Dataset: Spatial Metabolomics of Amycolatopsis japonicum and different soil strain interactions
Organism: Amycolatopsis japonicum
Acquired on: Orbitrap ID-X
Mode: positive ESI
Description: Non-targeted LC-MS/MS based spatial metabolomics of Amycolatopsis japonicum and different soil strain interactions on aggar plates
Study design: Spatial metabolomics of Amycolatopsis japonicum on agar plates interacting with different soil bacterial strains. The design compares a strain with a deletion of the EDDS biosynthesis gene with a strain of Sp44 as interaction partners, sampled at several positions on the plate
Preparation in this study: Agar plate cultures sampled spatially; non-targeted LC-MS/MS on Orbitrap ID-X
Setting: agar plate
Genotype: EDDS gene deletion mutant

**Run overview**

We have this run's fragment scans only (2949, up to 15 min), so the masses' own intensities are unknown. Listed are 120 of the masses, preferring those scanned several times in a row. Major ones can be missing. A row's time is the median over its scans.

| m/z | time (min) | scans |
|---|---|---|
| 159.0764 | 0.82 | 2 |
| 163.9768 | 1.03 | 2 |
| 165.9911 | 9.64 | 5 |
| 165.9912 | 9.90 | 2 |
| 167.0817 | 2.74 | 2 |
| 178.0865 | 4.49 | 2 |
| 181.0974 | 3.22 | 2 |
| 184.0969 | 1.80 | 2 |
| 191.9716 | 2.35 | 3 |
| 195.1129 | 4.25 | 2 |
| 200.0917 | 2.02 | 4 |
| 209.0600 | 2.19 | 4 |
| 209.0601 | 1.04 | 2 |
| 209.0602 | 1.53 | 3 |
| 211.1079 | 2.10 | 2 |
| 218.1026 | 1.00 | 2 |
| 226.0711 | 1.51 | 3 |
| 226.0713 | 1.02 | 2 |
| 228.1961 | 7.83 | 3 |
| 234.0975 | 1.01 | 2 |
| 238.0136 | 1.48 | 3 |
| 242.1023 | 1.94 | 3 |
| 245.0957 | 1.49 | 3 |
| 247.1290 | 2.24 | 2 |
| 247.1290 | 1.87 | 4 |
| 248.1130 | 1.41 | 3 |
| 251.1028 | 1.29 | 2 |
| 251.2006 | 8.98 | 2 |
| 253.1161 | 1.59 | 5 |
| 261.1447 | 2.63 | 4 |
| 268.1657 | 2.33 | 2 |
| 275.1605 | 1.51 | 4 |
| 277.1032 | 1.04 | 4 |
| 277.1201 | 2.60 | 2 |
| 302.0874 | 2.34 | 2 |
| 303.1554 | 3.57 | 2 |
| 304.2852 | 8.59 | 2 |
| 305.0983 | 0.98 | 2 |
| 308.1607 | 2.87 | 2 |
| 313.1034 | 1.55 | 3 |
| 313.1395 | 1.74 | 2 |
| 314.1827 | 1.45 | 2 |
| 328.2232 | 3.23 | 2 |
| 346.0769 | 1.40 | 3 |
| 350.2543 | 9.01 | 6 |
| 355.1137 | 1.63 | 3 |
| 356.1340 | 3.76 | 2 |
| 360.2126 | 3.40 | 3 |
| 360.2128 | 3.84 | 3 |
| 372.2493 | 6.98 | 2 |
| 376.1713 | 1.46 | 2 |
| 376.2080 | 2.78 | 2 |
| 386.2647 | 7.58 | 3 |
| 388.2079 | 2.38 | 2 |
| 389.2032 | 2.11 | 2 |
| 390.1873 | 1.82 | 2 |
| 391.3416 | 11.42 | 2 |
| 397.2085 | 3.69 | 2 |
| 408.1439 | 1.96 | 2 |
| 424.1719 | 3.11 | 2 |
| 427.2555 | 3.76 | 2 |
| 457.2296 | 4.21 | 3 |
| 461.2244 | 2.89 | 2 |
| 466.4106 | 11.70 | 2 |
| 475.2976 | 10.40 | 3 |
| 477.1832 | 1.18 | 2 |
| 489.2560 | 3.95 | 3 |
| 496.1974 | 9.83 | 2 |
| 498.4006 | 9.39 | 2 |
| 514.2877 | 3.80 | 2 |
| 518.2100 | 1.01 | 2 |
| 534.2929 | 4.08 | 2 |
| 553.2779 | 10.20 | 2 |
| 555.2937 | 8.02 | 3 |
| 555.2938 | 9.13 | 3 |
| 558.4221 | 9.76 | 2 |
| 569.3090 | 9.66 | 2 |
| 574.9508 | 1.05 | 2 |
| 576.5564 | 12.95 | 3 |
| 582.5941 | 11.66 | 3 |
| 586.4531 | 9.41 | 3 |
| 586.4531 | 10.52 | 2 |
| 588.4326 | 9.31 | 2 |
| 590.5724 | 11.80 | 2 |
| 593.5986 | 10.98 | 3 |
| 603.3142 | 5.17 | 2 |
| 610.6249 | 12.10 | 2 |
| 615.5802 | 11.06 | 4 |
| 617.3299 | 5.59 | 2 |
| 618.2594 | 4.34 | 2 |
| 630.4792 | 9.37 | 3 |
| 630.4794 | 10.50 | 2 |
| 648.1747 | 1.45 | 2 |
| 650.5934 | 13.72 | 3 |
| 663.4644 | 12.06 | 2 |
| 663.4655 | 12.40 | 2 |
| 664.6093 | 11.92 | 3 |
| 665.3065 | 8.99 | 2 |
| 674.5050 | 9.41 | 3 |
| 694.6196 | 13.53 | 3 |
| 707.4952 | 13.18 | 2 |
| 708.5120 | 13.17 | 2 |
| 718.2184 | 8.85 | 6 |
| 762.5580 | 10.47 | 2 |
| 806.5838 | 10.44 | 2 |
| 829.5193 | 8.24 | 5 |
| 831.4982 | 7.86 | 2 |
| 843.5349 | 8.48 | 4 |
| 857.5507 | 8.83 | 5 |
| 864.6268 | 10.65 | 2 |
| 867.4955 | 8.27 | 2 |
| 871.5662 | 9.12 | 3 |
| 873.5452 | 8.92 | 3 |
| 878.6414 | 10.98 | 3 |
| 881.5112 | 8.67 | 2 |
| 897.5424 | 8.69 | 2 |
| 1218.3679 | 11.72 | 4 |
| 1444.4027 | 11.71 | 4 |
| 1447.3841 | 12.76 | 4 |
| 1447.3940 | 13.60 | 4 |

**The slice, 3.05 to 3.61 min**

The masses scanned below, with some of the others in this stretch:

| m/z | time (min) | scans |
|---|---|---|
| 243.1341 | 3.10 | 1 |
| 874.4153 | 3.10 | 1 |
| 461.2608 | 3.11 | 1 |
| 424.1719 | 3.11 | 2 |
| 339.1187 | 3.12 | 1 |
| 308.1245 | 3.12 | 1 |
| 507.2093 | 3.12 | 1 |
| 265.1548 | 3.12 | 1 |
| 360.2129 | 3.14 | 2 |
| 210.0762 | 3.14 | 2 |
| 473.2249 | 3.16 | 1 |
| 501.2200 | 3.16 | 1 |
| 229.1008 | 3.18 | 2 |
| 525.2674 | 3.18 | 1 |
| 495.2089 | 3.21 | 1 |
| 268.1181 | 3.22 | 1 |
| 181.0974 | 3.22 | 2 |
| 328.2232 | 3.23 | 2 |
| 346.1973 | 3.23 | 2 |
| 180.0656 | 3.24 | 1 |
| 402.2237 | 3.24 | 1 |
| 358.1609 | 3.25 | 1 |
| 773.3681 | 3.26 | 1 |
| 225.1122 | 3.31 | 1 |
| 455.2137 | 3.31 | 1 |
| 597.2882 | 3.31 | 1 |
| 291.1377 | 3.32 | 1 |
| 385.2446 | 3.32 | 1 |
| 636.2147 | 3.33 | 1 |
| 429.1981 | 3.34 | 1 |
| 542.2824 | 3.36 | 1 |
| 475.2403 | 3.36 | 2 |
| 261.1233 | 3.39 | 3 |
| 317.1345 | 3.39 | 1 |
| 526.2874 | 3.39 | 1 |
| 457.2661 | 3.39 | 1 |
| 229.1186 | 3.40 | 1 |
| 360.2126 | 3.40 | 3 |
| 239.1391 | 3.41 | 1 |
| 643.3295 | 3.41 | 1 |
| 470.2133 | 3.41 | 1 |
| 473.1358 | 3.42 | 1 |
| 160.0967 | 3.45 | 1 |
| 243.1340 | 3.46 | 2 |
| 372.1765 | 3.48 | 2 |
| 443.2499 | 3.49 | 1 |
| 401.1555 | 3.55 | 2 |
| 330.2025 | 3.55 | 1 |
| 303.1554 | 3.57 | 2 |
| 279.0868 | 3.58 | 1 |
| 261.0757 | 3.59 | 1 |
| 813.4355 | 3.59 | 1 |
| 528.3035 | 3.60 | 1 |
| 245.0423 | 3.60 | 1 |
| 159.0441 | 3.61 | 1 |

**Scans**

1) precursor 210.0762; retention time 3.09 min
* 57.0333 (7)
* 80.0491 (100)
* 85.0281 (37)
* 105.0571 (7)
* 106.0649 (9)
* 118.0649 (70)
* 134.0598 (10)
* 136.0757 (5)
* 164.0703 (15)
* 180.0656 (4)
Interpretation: Ion formula C10H12NO4+; adduct and structure open. Confidence 1.00.
Peak assignments:
- m/z 180.0656 C9H10NO3+ loss of CH2O
- m/z 164.0703 C9H10NO2+ loss of CH2O2
- m/z 136.0757 C8H10NO+ loss of C2H2O3
- m/z 134.0598 C8H8NO+ loss of C2H4O3
- m/z 118.0649 C8H8N+ loss of C2H4O4
- m/z 106.0649 C7H8N+ loss of C3H4O4
- m/z 85.0281 C4H5O2+ loss of C6H7NO2
- m/z 80.0491 C5H6N+ loss of C5H6O4
- m/z 57.0333 C3H5O+ loss of C7H7NO3

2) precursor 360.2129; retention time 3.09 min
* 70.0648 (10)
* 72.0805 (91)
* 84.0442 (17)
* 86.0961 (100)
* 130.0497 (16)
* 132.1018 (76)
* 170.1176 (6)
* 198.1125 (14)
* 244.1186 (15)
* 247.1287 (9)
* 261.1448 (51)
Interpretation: C16H30N3O6+; most likely C16H29N3O6 as [M+H]+. No structure assigned. Confidence 0.99.
Peak assignments:
- m/z 261.1448 C11H21N2O5+ loss of C5H9NO
- m/z 247.1287 C10H19N2O5+ loss of C6H11NO
- m/z 244.1186 C11H18NO5+ loss of C5H12N2O
- m/z 198.1125 C10H16NO3+ loss of C6H14N2O3
- m/z 170.1176 C9H16NO2+ loss of C7H14N2O4
- m/z 132.1018 C6H14NO2+
- m/z 130.0497 C5H8NO3+
- m/z 86.0961 C5H12N+
- m/z 84.0442 C4H6NO+
- m/z 72.0805 C4H10N+
- m/z 70.0648 C4H8N+

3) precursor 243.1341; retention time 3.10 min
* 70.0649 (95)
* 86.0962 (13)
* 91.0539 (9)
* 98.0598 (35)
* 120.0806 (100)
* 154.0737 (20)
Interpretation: Ion formula C11H19N2O4+; adduct and structure open. Confidence 0.99. Class: Carboxylic acids and derivatives.
Peak assignments:
- m/z 154.0737 C7H10N2O2+•
- m/z 120.0806 C8H10N+ loss of C3H9NO4
- m/z 98.0598 C5H8NO+ loss of C6H11NO3
- m/z 91.0539 C7H7+ loss of C4H12N2O4
- m/z 86.0962 C5H12N+ loss of C6H7NO4
- m/z 70.0649 C4H8N+ loss of C7H11NO4

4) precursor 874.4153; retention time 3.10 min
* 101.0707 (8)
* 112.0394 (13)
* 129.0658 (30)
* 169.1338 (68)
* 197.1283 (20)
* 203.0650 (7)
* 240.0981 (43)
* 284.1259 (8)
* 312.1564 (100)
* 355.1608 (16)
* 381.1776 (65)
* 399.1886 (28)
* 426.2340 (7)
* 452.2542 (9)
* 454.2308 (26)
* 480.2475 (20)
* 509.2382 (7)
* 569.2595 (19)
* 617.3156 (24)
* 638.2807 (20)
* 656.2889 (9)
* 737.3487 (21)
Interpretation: By mass alone: 169.1338 C9H17N2O+, 129.0658 C5H9N2O2+, 112.0394 C5H6NO2+, 101.0707 C4H9N2O+.

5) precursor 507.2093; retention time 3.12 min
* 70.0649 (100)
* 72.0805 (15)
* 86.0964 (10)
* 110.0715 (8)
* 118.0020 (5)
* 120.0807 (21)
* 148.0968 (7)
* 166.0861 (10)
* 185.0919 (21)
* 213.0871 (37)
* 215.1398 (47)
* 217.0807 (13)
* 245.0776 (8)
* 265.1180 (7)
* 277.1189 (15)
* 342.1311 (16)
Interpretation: Tentative composition C23H31N4O9+. Confidence 0.79.
Peak assignments:
- m/z 265.1180 C13H17N2O4+
- m/z 217.0807 C8H13N2O5+
- m/z 213.0871 C9H13N2O4+
- m/z 185.0919 C8H13N2O3+
- m/z 166.0861 C9H12NO2+
- m/z 148.0968 C6H14NO3+
- m/z 120.0807 C8H10N+
- m/z 110.0715 C5H8N3+
- m/z 86.0964 C5H12N+
- m/z 72.0805 C4H10N+
- m/z 70.0649 C4H8N+
Possible structures for C23H30N4O9 [M+H]+ (probability):
- O=C(O)CCC(NC(=O)C(CC(=O)O)NC(=O)C1CCCN1)C(=O)NC(Cc1ccccc1)C(=O)O (in silico): 0.05
- NC(CCC(=O)O)C(=O)N1CCCC1C(=O)NC(CC(=O)O)C(=O)NC(Cc1ccccc1)C(=O)O (in silico): 0.05
- none of these: 0.90

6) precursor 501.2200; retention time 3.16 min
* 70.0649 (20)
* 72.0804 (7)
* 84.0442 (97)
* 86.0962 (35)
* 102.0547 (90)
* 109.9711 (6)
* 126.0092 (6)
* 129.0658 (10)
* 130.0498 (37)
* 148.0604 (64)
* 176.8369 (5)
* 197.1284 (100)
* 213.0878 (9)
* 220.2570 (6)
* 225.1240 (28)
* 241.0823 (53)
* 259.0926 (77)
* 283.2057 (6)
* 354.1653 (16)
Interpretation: C21H33N4O10+; most likely C21H32N4O10 as [M+H]+. No structure assigned. Confidence 0.87.
Peak assignments:
- m/z 354.1653 C16H24N3O6+ loss of C5H9NO4
- m/z 259.0926 C10H15N2O6+
- m/z 241.0823 C10H13N2O5+
- m/z 225.1240 C11H17N2O3+
- m/z 197.1284 C10H17N2O2+
- m/z 148.0604 C5H10NO4+
- m/z 130.0498 C5H8NO3+
- m/z 129.0658 C5H9N2O2+
- m/z 102.0547 C4H8NO2+
- m/z 86.0962 C5H12N+
- m/z 84.0442 C4H6NO+
- m/z 72.0804 C4H10N+
- m/z 70.0649 C4H8N+
Possible structures for C21H32N4O10 [M+H]+ (probability):
- CC(C)CC(NC(=O)C1CCC(=O)N1)C(=O)NC(CCC(=O)O)C(=O)NC(CCC(=O)O)C(=O)O (in silico): 0.13
- CCC(C)C(NC(=O)C1CCC(=O)N1)C(=O)NC(CCC(=O)O)C(=O)NC(CCC(=O)O)C(=O)O (in silico): 0.05
- none of these: 0.82

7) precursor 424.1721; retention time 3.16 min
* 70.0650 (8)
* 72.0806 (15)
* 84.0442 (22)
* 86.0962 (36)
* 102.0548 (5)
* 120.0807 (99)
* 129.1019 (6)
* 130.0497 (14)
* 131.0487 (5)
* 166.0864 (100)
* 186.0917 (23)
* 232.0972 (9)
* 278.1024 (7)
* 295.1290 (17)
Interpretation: C19H26N3O8+; most likely C19H25N3O8 as [M+H]+. No structure assigned. Confidence 0.98. Class: Carboxylic acids and derivatives.
Peak assignments:
- m/z 295.1290 C14H19N2O5+ loss of C5H7NO3
- m/z 278.1024 C14H16NO5+ loss of C5H10N2O3
- m/z 232.0972 C13H14NO3+ loss of C6H12N2O5
- m/z 186.0917 C12H12NO+
- m/z 166.0864 C9H12NO2+
- m/z 131.0487 C9H7O+
- m/z 130.0497 C5H8NO3+
- m/z 129.1019 C6H13N2O+
- m/z 120.0807 C8H10N+
- m/z 102.0548 C4H8NO2+
- m/z 86.0962 C5H12N+
- m/z 84.0442 C4H6NO+
- m/z 72.0806 C4H10N+
- m/z 70.0650 C4H8N+
Possible structures for C19H25N3O8 [M+H]+ (probability):
- NC(CCC(=O)NC(CCC(=O)NC(Cc1ccccc1)C(=O)O)C(=O)O)C(=O)O (in silico): 0.17
- NC(CCC(=O)NC(CCC(=O)O)C(=O)NC(Cc1ccccc1)C(=O)O)C(=O)O (in silico): 0.03
- none of these: 0.80

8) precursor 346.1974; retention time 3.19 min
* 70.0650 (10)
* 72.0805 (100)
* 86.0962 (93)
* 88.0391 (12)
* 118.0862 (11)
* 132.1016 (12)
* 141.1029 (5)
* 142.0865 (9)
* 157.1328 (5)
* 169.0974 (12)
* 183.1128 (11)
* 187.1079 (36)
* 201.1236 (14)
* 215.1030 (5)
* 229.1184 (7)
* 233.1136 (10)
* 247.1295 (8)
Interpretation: C15H28N3O6+; most likely C15H27N3O6 as [M+H]+. No structure assigned. Confidence 0.97.
Peak assignments:
- m/z 233.1136 C9H17N2O5+ loss of C6H11NO
- m/z 229.1184 C10H17N2O4+ loss of C5H11NO2
- m/z 215.1030 C9H15N2O4+ loss of C6H13NO2
- m/z 201.1236 C9H17N2O3+ loss of C6H11NO3
- m/z 187.1079 C8H15N2O3+ loss of C7H13NO3
- m/z 183.1128 C9H15N2O2+ loss of C6H13NO4
- m/z 169.0974 C8H13N2O2+ loss of C7H15NO4
- m/z 157.1328 C8H17N2O+ loss of C7H11NO5
- m/z 142.0865 C7H12NO2+
- m/z 141.1029 C7H13N2O+
- m/z 132.1016 C6H14NO2+
- m/z 118.0862 C5H12NO2+
- m/z 88.0391 C3H6NO2+
- m/z 86.0962 C5H12N+
- m/z 72.0805 C4H10N+
- m/z 70.0650 C4H8N+
Possible structures for C15H27N3O6 [M+H]+ (probability):
- Ile-Asp-Val, CCC(C)C(N)C(=O)NC(CC(=O)O)C(=O)NC(C(=O)O)C(C)C: 0.48
- Leu-Asp-Val, CC(C)CC(N)C(=O)NC(CC(=O)O)C(=O)NC(C(=O)O)C(C)C: 0.17
- none of these: 0.35

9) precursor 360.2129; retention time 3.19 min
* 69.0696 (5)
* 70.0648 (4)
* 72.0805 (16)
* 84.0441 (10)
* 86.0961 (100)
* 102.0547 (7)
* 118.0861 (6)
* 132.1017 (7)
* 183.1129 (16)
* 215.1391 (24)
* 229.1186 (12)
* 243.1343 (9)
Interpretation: C16H30N3O6+; most likely C16H29N3O6 as [M+H]+. No structure assigned. Confidence 1.00.
Peak assignments:
- m/z 243.1343 C11H19N2O4+ loss of C5H11NO2
- m/z 229.1186 C10H17N2O4+ loss of C6H13NO2
- m/z 215.1391 C10H19N2O3+ loss of C6H11NO3
- m/z 183.1129 C9H15N2O2+ loss of C7H15NO4
- m/z 132.1017 C6H14NO2+
- m/z 118.0861 C5H12NO2+
- m/z 102.0547 C4H8NO2+
- m/z 86.0961 C5H12N+
- m/z 84.0441 C4H6NO+
- m/z 72.0805 C4H10N+
- m/z 70.0648 C4H8N+
- m/z 69.0696 C5H9+
Possible structures for C16H29N3O6 [M+H]+ (probability):
- Ile-Glu-Val, CCC(C)C(N)C(=O)NC(CCC(=O)O)C(=O)NC(C(=O)O)C(C)C: 0.43
- Leu-Glu-Val, CC(C)CC(N)C(=O)NC(CCC(=O)O)C(=O)NC(C(=O)O)C(C)C: 0.09
- none of these: 0.48

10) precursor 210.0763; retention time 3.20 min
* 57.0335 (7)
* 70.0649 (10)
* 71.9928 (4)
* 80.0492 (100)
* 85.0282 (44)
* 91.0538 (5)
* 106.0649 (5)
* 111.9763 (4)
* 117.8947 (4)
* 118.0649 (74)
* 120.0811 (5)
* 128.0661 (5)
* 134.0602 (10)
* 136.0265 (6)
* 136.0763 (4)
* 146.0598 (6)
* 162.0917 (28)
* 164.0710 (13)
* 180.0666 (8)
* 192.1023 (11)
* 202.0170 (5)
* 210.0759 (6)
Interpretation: Ion formula C10H12NO4+; adduct and structure open. Confidence 1.00.
Peak assignments:
- m/z 210.0759 precursor
- m/z 164.0710 C9H10NO2+ loss of CH2O2
- m/z 146.0598 C9H8NO+ loss of CH2O2 + H2O
- m/z 136.0763 C8H10NO+ loss of C2H2O3
- m/z 134.0602 C8H8NO+ loss of C2H4O3
- m/z 120.0811 C8H10N+ loss of C2H2O4
- m/z 118.0649 C8H8N+ loss of C2H4O4
- m/z 106.0649 C7H8N+ loss of C3H4O4
- m/z 91.0538 C7H7+ loss of C3H5NO4
- m/z 85.0282 C4H5O2+ loss of C6H7NO2
- m/z 80.0492 C5H6N+ loss of C5H6O4
- m/z 70.0649 C4H8N+ loss of C6H4O4
- m/z 57.0335 C3H5O+ loss of C7H7NO3

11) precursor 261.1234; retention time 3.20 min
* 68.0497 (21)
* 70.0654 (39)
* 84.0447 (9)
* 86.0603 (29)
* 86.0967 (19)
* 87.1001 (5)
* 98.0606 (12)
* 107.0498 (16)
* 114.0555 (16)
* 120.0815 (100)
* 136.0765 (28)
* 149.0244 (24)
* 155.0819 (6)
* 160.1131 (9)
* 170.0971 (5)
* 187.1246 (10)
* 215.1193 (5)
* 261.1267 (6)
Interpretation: C14H17N2O3+; most likely C14H16N2O3 as [M+H]+. No structure assigned. Confidence 0.91.
Peak assignments:
- m/z 170.0971 C12H12N+ loss of C2H5NO3
- m/z 155.0819 C7H11N2O2+ loss of C7H6O
- m/z 120.0815 C8H10N+ loss of C6H7NO3
- m/z 114.0555 C5H8NO2+ loss of C9H9NO
- m/z 107.0498 C7H7O+ loss of C7H10N2O2
- m/z 98.0606 C5H8NO+ loss of C9H9NO2
- m/z 86.0967 C5H12N+ loss of C9H5NO3
- m/z 86.0603 C4H8NO+ loss of C10H9NO2
- m/z 84.0447 C4H6NO+ loss of C10H11NO2
- m/z 70.0654 C4H8N+ loss of C10H9NO3
- m/z 68.0497 C4H6N+ loss of C10H11NO3

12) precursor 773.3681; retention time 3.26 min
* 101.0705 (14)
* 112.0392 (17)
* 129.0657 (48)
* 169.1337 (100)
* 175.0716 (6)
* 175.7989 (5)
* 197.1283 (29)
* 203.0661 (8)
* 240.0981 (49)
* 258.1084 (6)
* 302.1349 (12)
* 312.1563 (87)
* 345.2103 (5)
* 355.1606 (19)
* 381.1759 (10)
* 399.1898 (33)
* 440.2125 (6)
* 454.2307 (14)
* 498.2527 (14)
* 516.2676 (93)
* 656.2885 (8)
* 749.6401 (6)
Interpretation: By mass alone: 169.1337 C9H17N2O+, 129.0657 C5H9N2O2+, 112.0392 C5H6NO2+, 101.0705 C4H9N2O+.

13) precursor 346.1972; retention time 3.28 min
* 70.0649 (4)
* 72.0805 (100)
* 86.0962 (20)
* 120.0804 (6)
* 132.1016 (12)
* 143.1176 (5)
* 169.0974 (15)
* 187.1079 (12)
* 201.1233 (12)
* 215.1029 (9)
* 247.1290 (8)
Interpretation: C15H28N3O6+; most likely C15H27N3O6 as [M+H]+. No structure assigned. Confidence 0.97.
Peak assignments:
- m/z 247.1290 C10H19N2O5+ loss of C5H9NO
- m/z 215.1029 C9H15N2O4+ loss of C6H13NO2
- m/z 201.1233 C9H17N2O3+ loss of C6H11NO3
- m/z 187.1079 C8H15N2O3+ loss of C7H13NO3
- m/z 169.0974 C8H13N2O2+ loss of C7H15NO4
- m/z 143.1176 C7H15N2O+
- m/z 132.1016 C6H14NO2+
- m/z 120.0804 C8H10N+
- m/z 86.0962 C5H12N+
- m/z 72.0805 C4H10N+
- m/z 70.0649 C4H8N+
Possible structures for C15H27N3O6 [M+H]+ (probability):
- Val-Asp-Ile, CCC(C)C(NC(=O)C(CC(=O)O)NC(=O)C(N)C(C)C)C(=O)O: 0.09
- Val-Asp-Leu, CC(C)CC(NC(=O)C(CC(=O)O)NC(=O)C(N)C(C)C)C(=O)O: 0.07
- none of these: 0.84

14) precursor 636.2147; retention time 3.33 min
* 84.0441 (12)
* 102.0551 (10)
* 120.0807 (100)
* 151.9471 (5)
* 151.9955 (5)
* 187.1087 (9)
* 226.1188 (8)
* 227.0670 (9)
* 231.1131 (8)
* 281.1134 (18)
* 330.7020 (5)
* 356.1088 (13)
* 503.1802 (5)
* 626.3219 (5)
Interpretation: By mass alone: 120.0807 C8H10N+, 102.0551 C4H8NO2+, 84.0441 C4H6NO+. Formula candidates: C34H35N3NaO6S+, score 0.14.

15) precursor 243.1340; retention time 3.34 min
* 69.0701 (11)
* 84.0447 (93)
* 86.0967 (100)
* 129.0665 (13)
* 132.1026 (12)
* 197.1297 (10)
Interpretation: Ion formula C11H19N2O4+; adduct and structure open. Confidence 1.00. Class: Carboxylic acids and derivatives.
Peak assignments:
- m/z 132.1026 C6H14NO2+ loss of C5H5NO2
- m/z 129.0665 C5H9N2O2+ loss of C6H10O2
- m/z 86.0967 C5H12N+ loss of C6H7NO4
- m/z 84.0447 C4H6NO+ loss of C7H13NO3
- m/z 69.0701 C5H9+ loss of C6H10N2O4

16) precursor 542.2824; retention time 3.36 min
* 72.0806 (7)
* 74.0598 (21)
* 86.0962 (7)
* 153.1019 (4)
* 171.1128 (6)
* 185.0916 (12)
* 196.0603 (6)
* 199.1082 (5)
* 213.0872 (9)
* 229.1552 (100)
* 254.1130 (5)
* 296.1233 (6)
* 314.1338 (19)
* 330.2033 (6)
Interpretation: By mass alone: 171.1128 C8H15N2O2+, 86.0962 C5H12N+, 74.0598 C3H8NO+, 72.0806 C4H10N+.

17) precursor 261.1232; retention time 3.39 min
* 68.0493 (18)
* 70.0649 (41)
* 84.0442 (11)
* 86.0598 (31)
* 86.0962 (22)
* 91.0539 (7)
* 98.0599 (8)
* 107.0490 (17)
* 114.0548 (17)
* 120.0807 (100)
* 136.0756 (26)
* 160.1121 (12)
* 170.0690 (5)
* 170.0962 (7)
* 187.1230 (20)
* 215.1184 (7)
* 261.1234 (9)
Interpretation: Ion formula C14H17N2O3+; adduct and structure open. Confidence 1.00.
Peak assignments:
- m/z 261.1234 precursor
- m/z 215.1184 C13H15N2O+ loss of CH2O2
- m/z 187.1230 C12H15N2+ loss of C2H2O3
- m/z 170.0962 C12H12N+ loss of C2H5NO3
- m/z 160.1121 C11H14N+ loss of C3H3NO3
- m/z 136.0756 C8H10NO+ loss of C6H7NO2
- m/z 120.0807 C8H10N+ loss of C6H7NO3
- m/z 114.0548 C5H8NO2+ loss of C9H9NO
- m/z 107.0490 C7H7O+ loss of C7H10N2O2
- m/z 98.0599 C5H8NO+ loss of C9H9NO2
- m/z 91.0539 C7H7+ loss of C7H10N2O3
- m/z 86.0962 C5H12N+ loss of C9H5NO3
- m/z 86.0598 C4H8NO+ loss of C10H9NO2
- m/z 84.0442 C4H6NO+ loss of C10H11NO2
- m/z 70.0649 C4H8N+ loss of C10H9NO3
- m/z 68.0493 C4H6N+ loss of C10H11NO3

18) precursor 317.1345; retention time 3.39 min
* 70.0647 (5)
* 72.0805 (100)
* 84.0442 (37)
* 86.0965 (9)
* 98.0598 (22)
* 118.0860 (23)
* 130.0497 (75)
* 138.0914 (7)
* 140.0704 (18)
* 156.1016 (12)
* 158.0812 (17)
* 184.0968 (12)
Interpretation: Tentative composition C13H21N2O7+. Confidence 0.79.
Peak assignments:
- m/z 184.0968 C9H14NO3+ loss of C4H7NO4
- m/z 158.0812 C7H12NO3+ loss of C6H9NO4
- m/z 156.1016 C8H14NO2+ loss of C5H7NO5
- m/z 140.0704 C7H10NO2+ loss of C6H11NO5
- m/z 138.0914 C8H12NO+ loss of C5H9NO6
- m/z 130.0497 C5H8NO3+ loss of C8H13NO4
- m/z 118.0860 C5H12NO2+ loss of C8H9NO5
- m/z 98.0598 C5H8NO+
- m/z 86.0965 C5H12N+
- m/z 84.0442 C4H6NO+
- m/z 72.0805 C4H10N+
- m/z 70.0647 C4H8N+

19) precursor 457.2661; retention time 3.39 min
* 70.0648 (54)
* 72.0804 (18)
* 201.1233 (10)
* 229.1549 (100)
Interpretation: Ion formula C21H37N4O7+; adduct and structure open. Confidence 1.00.
Peak assignments:
- m/z 229.1549 C11H21N2O3+
- m/z 201.1233 C9H17N2O3+
- m/z 72.0804 C4H10N+
- m/z 70.0648 C4H8N+

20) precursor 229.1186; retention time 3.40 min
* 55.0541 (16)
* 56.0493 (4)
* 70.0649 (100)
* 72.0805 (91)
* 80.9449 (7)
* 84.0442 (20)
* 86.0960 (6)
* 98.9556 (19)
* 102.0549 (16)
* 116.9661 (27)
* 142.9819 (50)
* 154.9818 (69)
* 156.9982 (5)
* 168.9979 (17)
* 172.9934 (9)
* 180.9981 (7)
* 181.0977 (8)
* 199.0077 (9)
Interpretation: Tentative composition C10H17N2O4+. Another ion of the same compound would help confirm this. Confidence 0.84.
Peak assignments:
- m/z 181.0977 C9H13N2O2+ loss of CH4O2
- m/z 102.0549 C4H8NO2+ loss of C6H9NO2
- m/z 86.0960 C5H12N+ loss of C5H5NO4
- m/z 84.0442 C4H6NO+ loss of C6H11NO3
- m/z 72.0805 C4H10N+ loss of C6H7NO4
- m/z 70.0649 C4H8N+ loss of C6H9NO4
- m/z 56.0493 C3H6N+ loss of C7H11NO4
- m/z 55.0541 C4H7+ loss of C6H10N2O4

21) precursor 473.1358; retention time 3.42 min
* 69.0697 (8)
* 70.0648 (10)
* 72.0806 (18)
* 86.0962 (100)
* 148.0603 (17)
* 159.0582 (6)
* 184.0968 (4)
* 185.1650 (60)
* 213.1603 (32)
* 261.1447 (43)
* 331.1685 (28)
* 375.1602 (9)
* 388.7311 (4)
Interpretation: By mass alone: 148.0603 C5H10NO4+, 86.0962 C5H12N+, 72.0806 C4H10N+, 70.0648 C4H8N+, 69.0697 C5H9+.

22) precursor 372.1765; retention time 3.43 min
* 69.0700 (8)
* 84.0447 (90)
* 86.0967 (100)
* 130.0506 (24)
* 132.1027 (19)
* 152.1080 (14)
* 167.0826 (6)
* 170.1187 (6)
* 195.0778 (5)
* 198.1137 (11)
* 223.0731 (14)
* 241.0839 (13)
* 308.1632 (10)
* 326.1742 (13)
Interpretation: Ion formula C16H26N3O7+; adduct and structure open. Confidence 0.97.
Peak assignments:
- m/z 241.0839 C13H11N3O2+•
- m/z 223.0731 C13H9N3O+•
- m/z 132.1027 C6H14NO2+
- m/z 130.0506 C5H8NO3+
- m/z 86.0967 C5H12N+
- m/z 84.0447 C4H6NO+
- m/z 69.0700 C5H9+

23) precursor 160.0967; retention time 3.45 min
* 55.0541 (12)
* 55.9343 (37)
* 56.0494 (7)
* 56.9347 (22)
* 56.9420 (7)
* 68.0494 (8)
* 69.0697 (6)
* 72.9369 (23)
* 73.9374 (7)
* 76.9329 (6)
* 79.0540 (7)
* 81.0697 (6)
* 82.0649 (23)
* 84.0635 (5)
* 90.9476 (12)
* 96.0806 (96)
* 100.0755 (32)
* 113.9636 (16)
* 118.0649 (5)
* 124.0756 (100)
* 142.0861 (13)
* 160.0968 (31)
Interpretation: C7H14NO3+; most likely C7H13NO3 as [M+H]+. No structure assigned. Confidence 0.96.
Peak assignments:
- m/z 160.0968 precursor
- m/z 142.0861 C7H12NO2+ loss of H2O
- m/z 124.0756 C7H10NO+ loss of 2 H2O
- m/z 100.0755 C5H10NO+ loss of C2H4O2
- m/z 96.0806 C6H10N+ loss of CH2O2 + H2O
- m/z 82.0649 C5H8N+ loss of C2H6O3
- m/z 81.0697 C6H9+ loss of CH5NO3
- m/z 79.0540 C6H7+
- m/z 69.0697 C5H9+ loss of C2H5NO3
- m/z 68.0494 C4H6N+ loss of C3H8O3
- m/z 56.0494 C3H6N+ loss of C4H8O3
- m/z 55.0541 C4H7+ loss of C3H7NO3
Possible structures for C7H13NO3 [M+H]+ (probability):
- 7-amino-3-oxoheptanoic acid, NCCCCC(=O)CC(=O)O: 0.06
- O=C(O)CC(O)C1CCCN1 (in silico): 0.06
- none of these: 0.88

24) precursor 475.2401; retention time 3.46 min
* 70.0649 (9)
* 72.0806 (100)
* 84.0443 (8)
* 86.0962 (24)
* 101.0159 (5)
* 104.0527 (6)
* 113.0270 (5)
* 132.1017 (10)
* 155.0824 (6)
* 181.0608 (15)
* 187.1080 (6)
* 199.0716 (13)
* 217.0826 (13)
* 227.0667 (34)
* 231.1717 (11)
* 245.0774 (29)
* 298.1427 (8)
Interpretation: C20H35N4O9+; most likely C20H34N4O9 as [M+H]+. No structure assigned. Confidence 0.98.
Peak assignments:
- m/z 298.1427 C18H20NO3+
- m/z 245.0774 C9H13N2O6+
- m/z 231.1717 C14H21N3+•
- m/z 227.0667 C9H11N2O5+
- m/z 199.0716 C8H11N2O4+
- m/z 187.1080 C8H15N2O3+
- m/z 181.0608 C8H9N2O3+
- m/z 132.1017 C6H14NO2+
- m/z 86.0962 C5H12N+
- m/z 84.0443 C4H6NO+
- m/z 72.0806 C4H10N+
- m/z 70.0649 C4H8N+

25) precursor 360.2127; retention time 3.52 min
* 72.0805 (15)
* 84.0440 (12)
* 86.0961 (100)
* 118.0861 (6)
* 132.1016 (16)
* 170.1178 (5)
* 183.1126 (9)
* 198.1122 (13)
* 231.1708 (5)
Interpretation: C16H30N3O6+; most likely C16H29N3O6 as [M+H]+. No structure assigned. Confidence 0.95.
Peak assignments:
- m/z 231.1708 C11H23N2O3+ loss of C5H7NO3
- m/z 198.1122 C10H16NO3+ loss of C6H14N2O3
- m/z 183.1126 C9H15N2O2+ loss of C7H15NO4
- m/z 170.1178 C9H16NO2+ loss of C7H14N2O4
- m/z 132.1016 C6H14NO2+
- m/z 118.0861 C5H12NO2+
- m/z 86.0961 C5H12N+
- m/z 84.0440 C4H6NO+
- m/z 72.0805 C4H10N+

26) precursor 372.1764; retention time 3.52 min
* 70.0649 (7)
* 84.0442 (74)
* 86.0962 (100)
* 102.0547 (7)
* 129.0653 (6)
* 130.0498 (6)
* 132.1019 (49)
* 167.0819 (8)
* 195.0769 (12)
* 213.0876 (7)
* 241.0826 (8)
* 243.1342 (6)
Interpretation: Ion formula C16H26N3O7+; adduct and structure open. Confidence 1.00.
Peak assignments:
- m/z 243.1342 C11H19N2O4+ loss of C5H7NO3
- m/z 213.0876 C9H13N2O4+ loss of C7H13NO3
- m/z 195.0769 C9H11N2O3+ loss of C7H15NO4
- m/z 167.0819 C8H11N2O2+
- m/z 132.1019 C6H14NO2+
- m/z 130.0498 C5H8NO3+
- m/z 129.0653 C5H9N2O2+
- m/z 102.0547 C4H8NO2+
- m/z 86.0962 C5H12N+
- m/z 84.0442 C4H6NO+
- m/z 70.0649 C4H8N+
Possible structures for C16H27N3O8 [M+H-H2O]+ (probability):
- Glu-Glu-Leu, CC(C)CC(NC(=O)C(CCC(=O)O)NC(=O)C(N)CCC(=O)O)C(=O)O: 0.10
- Glu-Glu-Ile, CCC(C)C(NC(=O)C(CCC(=O)O)NC(=O)C(N)CCC(=O)O)C(=O)O: 0.04
- none of these: 0.86

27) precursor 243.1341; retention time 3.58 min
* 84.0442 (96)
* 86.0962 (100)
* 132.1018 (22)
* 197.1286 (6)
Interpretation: Ion formula C11H19N2O4+; adduct and structure open. Possibly formed in the source. Confidence 1.00.
Peak assignments:
- m/z 197.1286 C10H17N2O2+ loss of CH2O2
- m/z 132.1018 C6H14NO2+ loss of C5H5NO2
- m/z 86.0962 C5H12N+ loss of C6H7NO4
- m/z 84.0442 C4H6NO+ loss of C7H13NO3

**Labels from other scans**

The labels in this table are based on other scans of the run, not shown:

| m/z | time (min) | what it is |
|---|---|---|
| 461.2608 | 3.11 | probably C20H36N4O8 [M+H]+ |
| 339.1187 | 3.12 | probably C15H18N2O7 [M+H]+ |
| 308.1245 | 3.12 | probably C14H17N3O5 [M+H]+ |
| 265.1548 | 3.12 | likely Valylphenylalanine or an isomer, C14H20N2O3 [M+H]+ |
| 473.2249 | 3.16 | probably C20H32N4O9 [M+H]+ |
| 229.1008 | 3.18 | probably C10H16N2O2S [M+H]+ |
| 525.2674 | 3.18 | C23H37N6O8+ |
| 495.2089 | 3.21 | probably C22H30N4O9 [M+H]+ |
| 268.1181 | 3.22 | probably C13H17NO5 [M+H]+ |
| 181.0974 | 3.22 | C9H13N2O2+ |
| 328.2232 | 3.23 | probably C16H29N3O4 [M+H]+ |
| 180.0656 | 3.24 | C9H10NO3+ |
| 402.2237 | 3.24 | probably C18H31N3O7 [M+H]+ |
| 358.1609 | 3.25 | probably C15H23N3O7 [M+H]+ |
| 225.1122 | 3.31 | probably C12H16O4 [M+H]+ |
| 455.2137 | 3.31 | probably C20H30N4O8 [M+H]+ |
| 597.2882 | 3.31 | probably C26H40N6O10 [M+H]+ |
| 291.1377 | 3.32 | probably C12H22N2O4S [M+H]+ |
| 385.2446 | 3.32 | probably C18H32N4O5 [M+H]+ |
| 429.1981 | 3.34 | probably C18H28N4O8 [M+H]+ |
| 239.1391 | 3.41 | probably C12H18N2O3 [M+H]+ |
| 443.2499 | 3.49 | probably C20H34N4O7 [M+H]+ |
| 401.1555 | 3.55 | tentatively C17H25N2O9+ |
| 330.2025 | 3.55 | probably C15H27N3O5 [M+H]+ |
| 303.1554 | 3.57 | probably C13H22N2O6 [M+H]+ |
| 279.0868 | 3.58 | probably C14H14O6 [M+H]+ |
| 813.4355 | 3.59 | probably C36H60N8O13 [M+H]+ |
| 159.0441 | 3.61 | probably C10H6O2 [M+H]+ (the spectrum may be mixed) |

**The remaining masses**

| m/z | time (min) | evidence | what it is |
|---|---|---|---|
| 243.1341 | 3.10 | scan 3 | C11H19N2O4+ |
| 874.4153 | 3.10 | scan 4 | unknown |
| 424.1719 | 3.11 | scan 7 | probably C19H25N3O8 [M+H]+ |
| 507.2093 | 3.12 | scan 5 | tentatively C23H31N4O9+ |
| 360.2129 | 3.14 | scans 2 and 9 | probably C16H29N3O6 [M+H]+ |
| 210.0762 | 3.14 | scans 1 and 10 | C10H12NO4+ |
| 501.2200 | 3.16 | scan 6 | probably C21H32N4O10 [M+H]+ |
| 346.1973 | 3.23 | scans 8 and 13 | probably C15H27N3O6 [M+H]+ |
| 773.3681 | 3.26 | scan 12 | unknown |
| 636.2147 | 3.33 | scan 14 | unknown |
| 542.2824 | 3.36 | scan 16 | unknown |
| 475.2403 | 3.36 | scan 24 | probably C20H34N4O9 [M+H]+ |
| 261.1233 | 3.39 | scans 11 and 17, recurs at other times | probably C14H16N2O3 [M+H]+ (perhaps background, or a peak's tail) |
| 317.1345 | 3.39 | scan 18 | tentatively C13H21N2O7+ |
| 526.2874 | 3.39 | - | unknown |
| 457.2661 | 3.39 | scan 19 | C21H37N4O7+ |
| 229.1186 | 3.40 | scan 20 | tentatively C10H17N2O4+ |
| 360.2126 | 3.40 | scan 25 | probably C16H29N3O6 [M+H]+ |
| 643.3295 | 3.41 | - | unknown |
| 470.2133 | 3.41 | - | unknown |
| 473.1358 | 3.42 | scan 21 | unknown |
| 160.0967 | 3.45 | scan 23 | probably C7H13NO3 [M+H]+ |
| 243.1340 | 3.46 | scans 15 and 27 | C11H19N2O4+ |
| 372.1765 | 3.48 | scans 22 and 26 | C16H26N3O7+ |
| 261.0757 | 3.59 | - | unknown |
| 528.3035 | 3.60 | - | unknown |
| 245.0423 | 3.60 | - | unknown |